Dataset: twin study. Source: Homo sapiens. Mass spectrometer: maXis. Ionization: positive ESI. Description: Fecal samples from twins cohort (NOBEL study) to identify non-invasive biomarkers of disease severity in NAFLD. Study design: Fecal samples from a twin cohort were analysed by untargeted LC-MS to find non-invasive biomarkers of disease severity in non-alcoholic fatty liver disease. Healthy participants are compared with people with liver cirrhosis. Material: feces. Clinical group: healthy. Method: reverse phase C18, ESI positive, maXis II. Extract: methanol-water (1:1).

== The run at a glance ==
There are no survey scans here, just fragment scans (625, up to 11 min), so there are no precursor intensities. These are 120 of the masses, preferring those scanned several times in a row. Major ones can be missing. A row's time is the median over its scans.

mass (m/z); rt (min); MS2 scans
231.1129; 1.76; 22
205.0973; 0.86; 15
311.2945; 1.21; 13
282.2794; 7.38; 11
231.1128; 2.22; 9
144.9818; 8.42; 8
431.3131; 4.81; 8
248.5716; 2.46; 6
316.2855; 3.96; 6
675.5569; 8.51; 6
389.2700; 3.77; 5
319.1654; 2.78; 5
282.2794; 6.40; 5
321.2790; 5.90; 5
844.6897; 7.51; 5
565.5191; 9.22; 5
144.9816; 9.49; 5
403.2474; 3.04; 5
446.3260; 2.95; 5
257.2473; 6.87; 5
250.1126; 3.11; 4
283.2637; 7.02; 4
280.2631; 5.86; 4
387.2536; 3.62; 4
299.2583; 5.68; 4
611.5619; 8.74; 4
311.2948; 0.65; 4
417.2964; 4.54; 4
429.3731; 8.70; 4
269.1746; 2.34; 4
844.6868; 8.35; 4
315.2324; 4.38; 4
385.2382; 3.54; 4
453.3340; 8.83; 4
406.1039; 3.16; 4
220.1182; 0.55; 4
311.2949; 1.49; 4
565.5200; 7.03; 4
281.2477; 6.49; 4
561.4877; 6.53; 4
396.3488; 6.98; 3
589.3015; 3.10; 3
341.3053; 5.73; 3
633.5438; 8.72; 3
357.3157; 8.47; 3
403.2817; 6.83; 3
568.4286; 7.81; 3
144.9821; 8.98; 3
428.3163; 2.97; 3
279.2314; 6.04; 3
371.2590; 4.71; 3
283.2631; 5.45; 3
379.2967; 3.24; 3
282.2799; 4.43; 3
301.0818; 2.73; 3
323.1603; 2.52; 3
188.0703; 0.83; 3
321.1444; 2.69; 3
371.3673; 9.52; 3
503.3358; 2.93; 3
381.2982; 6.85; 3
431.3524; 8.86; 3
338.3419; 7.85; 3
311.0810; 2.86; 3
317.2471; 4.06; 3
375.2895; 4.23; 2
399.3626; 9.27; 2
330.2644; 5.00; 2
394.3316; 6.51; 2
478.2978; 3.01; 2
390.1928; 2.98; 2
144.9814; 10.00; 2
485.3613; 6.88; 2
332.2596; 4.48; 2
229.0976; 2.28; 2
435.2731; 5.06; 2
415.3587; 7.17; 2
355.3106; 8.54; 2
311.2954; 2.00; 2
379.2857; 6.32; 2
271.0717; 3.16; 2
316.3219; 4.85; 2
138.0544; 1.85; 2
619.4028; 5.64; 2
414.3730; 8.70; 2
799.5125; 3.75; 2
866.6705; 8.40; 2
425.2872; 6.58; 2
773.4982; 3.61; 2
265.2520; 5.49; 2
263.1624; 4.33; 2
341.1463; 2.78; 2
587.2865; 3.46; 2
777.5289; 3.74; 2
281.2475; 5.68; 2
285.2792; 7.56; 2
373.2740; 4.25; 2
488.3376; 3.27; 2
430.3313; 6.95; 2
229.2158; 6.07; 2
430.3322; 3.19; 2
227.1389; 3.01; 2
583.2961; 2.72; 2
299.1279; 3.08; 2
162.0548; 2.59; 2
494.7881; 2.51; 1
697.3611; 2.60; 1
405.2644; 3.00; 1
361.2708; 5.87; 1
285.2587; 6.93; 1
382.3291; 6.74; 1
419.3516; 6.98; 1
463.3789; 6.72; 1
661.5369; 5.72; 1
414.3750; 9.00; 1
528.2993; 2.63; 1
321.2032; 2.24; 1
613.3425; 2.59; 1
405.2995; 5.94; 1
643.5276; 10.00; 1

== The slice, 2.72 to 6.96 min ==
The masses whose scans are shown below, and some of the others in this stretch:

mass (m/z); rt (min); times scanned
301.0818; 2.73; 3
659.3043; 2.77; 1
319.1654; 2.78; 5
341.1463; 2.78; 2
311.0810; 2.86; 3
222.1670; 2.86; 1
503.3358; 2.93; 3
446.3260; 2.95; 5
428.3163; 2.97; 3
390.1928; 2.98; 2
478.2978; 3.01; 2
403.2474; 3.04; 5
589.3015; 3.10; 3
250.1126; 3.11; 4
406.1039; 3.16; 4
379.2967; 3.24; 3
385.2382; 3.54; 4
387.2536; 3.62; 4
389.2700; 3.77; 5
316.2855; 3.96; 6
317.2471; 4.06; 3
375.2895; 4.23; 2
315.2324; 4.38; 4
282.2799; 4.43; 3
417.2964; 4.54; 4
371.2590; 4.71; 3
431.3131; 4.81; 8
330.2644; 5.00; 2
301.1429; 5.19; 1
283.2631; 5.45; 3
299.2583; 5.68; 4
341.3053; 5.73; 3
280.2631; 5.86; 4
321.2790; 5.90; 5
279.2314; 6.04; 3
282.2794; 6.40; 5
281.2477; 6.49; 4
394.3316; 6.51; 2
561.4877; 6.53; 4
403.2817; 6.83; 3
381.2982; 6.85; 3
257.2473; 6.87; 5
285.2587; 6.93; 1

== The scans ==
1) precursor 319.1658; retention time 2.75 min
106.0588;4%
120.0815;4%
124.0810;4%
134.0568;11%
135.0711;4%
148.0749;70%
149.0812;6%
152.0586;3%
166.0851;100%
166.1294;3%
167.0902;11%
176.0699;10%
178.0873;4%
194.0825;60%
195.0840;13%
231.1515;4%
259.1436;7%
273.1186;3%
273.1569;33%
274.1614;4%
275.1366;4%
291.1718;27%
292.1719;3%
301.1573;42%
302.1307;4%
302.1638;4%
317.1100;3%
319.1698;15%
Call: C17H23N2O4+; most likely C17H22N2O4 as [M+H]+. No structure assigned. A better scan would help confirm this.
Possible structures for C17H22N2O4 [M+H]+ (probability): CCc1c(Cc2[nH]c(C(=O)O)c(C)c2CC)[nH]c(C(=O)O)c1C 17%; something else 83%
Annotated peaks: 148.0749 C9H10NO+; 166.0851 C9H12NO2+; 176.0699 C10H10NO2+; 259.1436 C15H19N2O2+

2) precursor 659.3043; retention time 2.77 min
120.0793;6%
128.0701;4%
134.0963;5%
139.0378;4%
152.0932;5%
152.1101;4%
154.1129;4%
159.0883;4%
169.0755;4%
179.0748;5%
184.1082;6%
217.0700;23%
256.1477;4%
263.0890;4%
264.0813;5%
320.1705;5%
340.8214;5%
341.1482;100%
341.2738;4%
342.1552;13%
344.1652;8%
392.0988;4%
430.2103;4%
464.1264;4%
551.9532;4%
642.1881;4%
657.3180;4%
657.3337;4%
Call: Appears at about the same time as scan 1, and together they fit one molecule, C17H22N2O4, as [M+H]+ there and [2M+Na]+ here. That would make the ion C34H44N4NaO8+.
Annotated peaks: 120.0793 C8H10N+; 128.0701 C6H10NO2+; 134.0963 C9H12N+; 139.0378 C7H7O3+; 159.0883 C8H12N2Na+; 169.0755 C11H9N2+

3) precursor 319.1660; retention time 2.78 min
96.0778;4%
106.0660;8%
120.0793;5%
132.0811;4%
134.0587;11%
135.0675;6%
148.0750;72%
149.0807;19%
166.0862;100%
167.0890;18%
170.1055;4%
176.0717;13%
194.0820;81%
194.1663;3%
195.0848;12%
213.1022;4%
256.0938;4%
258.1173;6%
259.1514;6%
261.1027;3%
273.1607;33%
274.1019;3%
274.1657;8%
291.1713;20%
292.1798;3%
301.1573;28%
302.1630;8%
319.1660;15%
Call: The ion is C17H23N2O4+. A better scan would help confirm this.

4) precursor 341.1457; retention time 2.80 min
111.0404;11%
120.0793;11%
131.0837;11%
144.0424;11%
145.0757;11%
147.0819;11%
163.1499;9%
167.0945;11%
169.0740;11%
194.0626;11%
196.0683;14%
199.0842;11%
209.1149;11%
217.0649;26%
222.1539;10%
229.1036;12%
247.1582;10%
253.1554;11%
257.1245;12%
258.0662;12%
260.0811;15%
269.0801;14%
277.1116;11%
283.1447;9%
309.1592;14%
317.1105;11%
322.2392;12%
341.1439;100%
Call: Elutes with scan 1, and the two masses fit one molecule, C17H22N2O4, as [M+H]+ there and [M+Na]+ here. The ion is then C17H22N2NaO4+.

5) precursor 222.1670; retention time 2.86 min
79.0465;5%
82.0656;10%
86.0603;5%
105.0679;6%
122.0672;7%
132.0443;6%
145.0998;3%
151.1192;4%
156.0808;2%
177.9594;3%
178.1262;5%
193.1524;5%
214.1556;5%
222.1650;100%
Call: No annotation.

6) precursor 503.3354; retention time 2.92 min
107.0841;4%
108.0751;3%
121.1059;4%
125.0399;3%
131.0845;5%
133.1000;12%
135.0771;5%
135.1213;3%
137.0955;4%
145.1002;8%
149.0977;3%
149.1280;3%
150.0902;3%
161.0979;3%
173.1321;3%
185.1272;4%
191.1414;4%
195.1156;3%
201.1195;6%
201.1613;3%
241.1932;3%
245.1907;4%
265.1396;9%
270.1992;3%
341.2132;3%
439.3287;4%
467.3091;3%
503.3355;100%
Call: Best ion formula, uncertain: C30H47O6+.

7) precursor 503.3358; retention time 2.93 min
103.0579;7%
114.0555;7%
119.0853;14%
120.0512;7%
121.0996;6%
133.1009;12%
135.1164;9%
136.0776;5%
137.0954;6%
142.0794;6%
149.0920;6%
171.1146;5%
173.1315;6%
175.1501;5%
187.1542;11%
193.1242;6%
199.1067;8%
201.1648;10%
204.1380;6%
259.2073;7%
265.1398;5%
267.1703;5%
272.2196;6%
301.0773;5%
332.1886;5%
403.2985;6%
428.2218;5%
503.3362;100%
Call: Best ion formula, uncertain: C30H47O6+. A better scan would help confirm this.

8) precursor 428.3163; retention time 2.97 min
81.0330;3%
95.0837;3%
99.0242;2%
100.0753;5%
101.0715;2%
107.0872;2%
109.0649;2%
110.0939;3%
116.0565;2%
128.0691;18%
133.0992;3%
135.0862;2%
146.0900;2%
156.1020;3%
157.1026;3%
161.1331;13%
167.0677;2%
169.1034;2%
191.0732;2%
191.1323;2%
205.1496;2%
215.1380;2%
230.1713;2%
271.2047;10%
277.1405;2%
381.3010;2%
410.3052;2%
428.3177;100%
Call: Neutral losses: H2O to 410.3052. By mass alone: 156.1020 C8H14NO2+, 109.0649 C7H9O+, 101.0715 C4H9N2O+.

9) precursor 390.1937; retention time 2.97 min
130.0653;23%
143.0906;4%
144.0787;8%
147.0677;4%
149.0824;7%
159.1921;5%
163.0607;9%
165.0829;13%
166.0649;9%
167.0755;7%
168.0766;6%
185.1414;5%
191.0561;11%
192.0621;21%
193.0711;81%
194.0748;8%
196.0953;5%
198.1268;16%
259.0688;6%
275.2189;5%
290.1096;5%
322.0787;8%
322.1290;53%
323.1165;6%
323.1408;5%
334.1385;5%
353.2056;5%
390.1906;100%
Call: Best ion formula, uncertain: C22H24N5O2+.
Possible structures for C22H23N5O2 [M+H]+ (probability): Roquefortine C, C=CC(C)(C)C12CC3C(O)=NC(=Cc4cnc[nH]4)C(=O)N3C1Nc1ccccc12 19%; something else 81%
Annotated peaks: 130.0653 C9H8N+; 149.0824 C7H9N4+; 163.0607 C7H7N4O+; 166.0649 C12H8N+; 168.0766 C7H10N3O2+; 191.0561 C8H7N4O2+; 193.0711 C8H9N4O2+; 198.1268 C14H16N+; 322.1290 C17H16N5O2+; 390.1906 C22H24N5O2+ precursor

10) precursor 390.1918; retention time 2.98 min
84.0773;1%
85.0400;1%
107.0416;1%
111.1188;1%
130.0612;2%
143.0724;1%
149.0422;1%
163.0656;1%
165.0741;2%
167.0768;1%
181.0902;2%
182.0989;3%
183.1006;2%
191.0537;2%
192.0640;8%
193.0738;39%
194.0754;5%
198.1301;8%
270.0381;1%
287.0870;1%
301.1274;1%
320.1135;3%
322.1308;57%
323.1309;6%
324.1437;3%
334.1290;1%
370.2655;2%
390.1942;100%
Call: Formula candidates: C18H32NO6S+, score 0.17.

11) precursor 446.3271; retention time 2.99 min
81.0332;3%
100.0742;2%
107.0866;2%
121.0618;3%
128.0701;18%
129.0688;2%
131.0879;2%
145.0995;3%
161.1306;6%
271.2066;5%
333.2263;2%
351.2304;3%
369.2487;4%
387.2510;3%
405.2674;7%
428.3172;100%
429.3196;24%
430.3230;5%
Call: The ion is C27H44NO4+. A better scan would help confirm this.
Annotated peaks: 128.0701 C6H10NO2+; 428.3172 C27H42NO3+

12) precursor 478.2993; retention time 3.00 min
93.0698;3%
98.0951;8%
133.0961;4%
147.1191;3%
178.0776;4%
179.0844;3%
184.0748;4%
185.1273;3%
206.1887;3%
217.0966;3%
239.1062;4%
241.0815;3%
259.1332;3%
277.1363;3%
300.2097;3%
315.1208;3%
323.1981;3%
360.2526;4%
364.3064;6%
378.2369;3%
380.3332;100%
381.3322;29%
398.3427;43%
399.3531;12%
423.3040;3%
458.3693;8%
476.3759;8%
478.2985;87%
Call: Best ion formula, uncertain: C27H44NO4S+. A better scan would help confirm this.

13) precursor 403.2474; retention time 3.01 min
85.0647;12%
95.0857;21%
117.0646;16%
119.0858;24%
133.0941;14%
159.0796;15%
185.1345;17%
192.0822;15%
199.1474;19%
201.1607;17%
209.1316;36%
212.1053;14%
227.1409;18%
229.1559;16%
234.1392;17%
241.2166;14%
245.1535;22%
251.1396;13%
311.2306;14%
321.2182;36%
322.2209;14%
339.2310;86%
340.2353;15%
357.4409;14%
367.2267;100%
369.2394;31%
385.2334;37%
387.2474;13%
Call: [M+H]+ of C24H34O5; probably Dehydrocholic acid, CC(CCC(=O)O)C1CCC2C3C(=O)CC4CC(=O)CCC4(C)C3CC(=O)C12C or a near isomer.
Possible structures for C24H34O5 [M+H]+ (probability): Dehydrocholic acid, CC(CCC(=O)O)C1CCC2C3C(=O)CC4CC(=O)CCC4(C)C3CC(=O)C12C 20%; CC(CCC(=O)O)C1CCC2C3CC(=O)C4CC(=O)CCC4(C)C3CC(=O)C12C 8%; CC(CCC(=O)O)C1CCC2C3CCC4=C(O)C(=O)CCC4(C)C3CC(=O)C12C 6%; 3,12,15-Trioxo-5beta-cholan-24-oic Acid, CC(CCC(=O)O)C1CC(=O)C2C3CCC4CC(=O)CCC4(C)C3CC(=O)C12C 4%; something else 62%
Annotated peaks: 85.0647 C5H9O+; 95.0857 C7H11+; 119.0858 C9H11+; 159.0796 C11H11O+; 199.1474 C15H19+; 209.1316 C16H17+; 227.1409 C16H19O+; 241.2166 C15H29O2+; 245.1535 C16H21O2+; 321.2182 C23H29O+; 339.2310 C23H31O2+; 367.2267 C24H31O3+; 385.2334 C24H33O4+

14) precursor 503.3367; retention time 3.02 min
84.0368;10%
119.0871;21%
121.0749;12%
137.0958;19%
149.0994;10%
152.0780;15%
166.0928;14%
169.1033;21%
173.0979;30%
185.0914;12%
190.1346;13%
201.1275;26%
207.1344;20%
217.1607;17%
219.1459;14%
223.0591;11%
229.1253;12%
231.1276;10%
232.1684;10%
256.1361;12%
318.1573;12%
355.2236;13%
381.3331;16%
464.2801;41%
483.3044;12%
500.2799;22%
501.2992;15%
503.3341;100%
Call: Best ion formula, uncertain: C30H47O6+. A better scan would help confirm this. Some main peaks are unassigned, so the spectrum may be mixed.

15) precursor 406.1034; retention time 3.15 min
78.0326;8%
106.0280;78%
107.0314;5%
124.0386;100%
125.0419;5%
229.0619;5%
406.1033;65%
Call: Formula candidates: C16H19F3N3O4S+, score 0.77; C21H16N3O6+, score 0.21. If right, neutral C16H18F3N3O4S, [M+H]+. Assuming C16H19F3N3O4S+: assigned ions: 124.0386 C6H6NO2+, 106.0280 C6H4NO+, 78.0326 C5H4N+.

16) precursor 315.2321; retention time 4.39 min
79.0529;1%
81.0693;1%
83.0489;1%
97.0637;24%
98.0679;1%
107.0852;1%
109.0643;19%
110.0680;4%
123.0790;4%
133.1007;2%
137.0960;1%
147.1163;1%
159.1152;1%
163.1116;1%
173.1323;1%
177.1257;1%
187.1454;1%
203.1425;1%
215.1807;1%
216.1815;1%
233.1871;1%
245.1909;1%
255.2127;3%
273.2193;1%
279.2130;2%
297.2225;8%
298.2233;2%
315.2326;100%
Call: Likely progesterone, CC(=O)C1CCC2C3CCC4=CC(=O)CCC4(C)C3CCC12C (C21H30O2, [M+H]+).
Possible structures for C21H30O2 [M+H]+ (probability): progesterone, CC(=O)C1CCC2C3CCC4=CC(=O)CCC4(C)C3CCC12C 82%; something else 18%
Annotated peaks: 79.0529 C6H7+; 81.0693 C6H9+; 97.0637 C6H9O+; 109.0643 C7H9O+; 123.0790 C8H11O+; 133.1007 C10H13+; 137.0960 C9H13O+; 163.1116 C11H15O+; 273.2193 C19H29O+; 315.2326 C21H31O2+ precursor

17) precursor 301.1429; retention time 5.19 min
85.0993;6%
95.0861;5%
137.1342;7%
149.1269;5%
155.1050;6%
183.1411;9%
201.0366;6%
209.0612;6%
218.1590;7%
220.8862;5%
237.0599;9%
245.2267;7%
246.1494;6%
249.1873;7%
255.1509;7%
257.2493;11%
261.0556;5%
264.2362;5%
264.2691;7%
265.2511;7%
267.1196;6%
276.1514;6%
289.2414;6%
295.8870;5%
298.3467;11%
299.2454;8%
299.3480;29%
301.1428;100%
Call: By mass alone: 149.1269 C6H17N2O2+, 95.0861 C7H11+.

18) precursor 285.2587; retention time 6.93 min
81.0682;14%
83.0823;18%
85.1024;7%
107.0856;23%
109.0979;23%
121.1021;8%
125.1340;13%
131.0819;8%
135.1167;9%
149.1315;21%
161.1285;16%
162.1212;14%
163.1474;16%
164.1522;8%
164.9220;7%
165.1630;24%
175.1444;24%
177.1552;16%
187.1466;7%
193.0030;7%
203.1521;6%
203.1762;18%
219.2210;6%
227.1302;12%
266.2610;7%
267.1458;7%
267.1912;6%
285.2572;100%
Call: By mass alone: 165.1630 C12H21+, 163.1474 C12H19+, 135.1167 C10H15+, 107.0856 C8H11+.

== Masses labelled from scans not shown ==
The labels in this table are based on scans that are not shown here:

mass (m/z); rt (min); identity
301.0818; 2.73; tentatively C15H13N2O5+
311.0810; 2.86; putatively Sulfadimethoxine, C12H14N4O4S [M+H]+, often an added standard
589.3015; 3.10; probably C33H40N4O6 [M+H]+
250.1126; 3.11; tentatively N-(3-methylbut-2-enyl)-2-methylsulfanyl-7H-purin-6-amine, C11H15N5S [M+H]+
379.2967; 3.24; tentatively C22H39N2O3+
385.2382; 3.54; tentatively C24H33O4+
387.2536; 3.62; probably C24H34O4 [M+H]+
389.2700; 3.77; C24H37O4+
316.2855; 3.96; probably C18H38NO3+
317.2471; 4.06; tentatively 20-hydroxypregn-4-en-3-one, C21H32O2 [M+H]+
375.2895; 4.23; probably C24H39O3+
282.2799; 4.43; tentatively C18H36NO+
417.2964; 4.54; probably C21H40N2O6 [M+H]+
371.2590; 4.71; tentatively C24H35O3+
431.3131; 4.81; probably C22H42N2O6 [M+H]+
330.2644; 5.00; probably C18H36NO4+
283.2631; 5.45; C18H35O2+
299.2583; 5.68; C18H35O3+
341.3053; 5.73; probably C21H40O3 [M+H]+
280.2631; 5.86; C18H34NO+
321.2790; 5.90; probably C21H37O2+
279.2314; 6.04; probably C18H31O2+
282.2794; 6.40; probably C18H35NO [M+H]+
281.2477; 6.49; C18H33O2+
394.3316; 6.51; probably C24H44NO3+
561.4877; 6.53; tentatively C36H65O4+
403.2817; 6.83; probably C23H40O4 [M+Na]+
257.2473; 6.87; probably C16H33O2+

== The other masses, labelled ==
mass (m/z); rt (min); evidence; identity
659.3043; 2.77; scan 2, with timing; probably [2M+Na]+ of the molecule that gives 319.1654 (C17H22N2O4)
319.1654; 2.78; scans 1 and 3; probably C17H22N2O4 [M+H]+
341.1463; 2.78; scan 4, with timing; probably [M+Na]+ of the molecule that gives 319.1654 (C17H22N2O4)
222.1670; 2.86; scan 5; unassigned
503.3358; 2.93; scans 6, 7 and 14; tentatively C30H47O6+
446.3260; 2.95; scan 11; probably C27H44NO4+
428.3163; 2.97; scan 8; unassigned
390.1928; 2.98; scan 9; tentatively C22H24N5O2+
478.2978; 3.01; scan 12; tentatively C27H44NO4S+
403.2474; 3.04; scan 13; likely Dehydrocholic acid or an isomer, C24H34O5 [M+H]+
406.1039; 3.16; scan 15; unassigned
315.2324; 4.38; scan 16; likely progesterone, C21H30O2 [M+H]+
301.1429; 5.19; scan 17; unassigned
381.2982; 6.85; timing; probably [M+H]+ of the molecule that gives 403.2817 (C23H40O4)
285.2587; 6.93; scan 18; unassigned

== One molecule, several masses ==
- At 2.78 min, 3 masses probably come from one molecule, C17H22N2O4: 319.1654 [M+H]+, 341.1463 [M+Na]+ and 659.3043 [2M+Na]+.
- At 6.83 min, 2 masses probably come from one molecule, C23H40O4: 403.2817 [M+Na]+ and 381.2982 [M+H]+.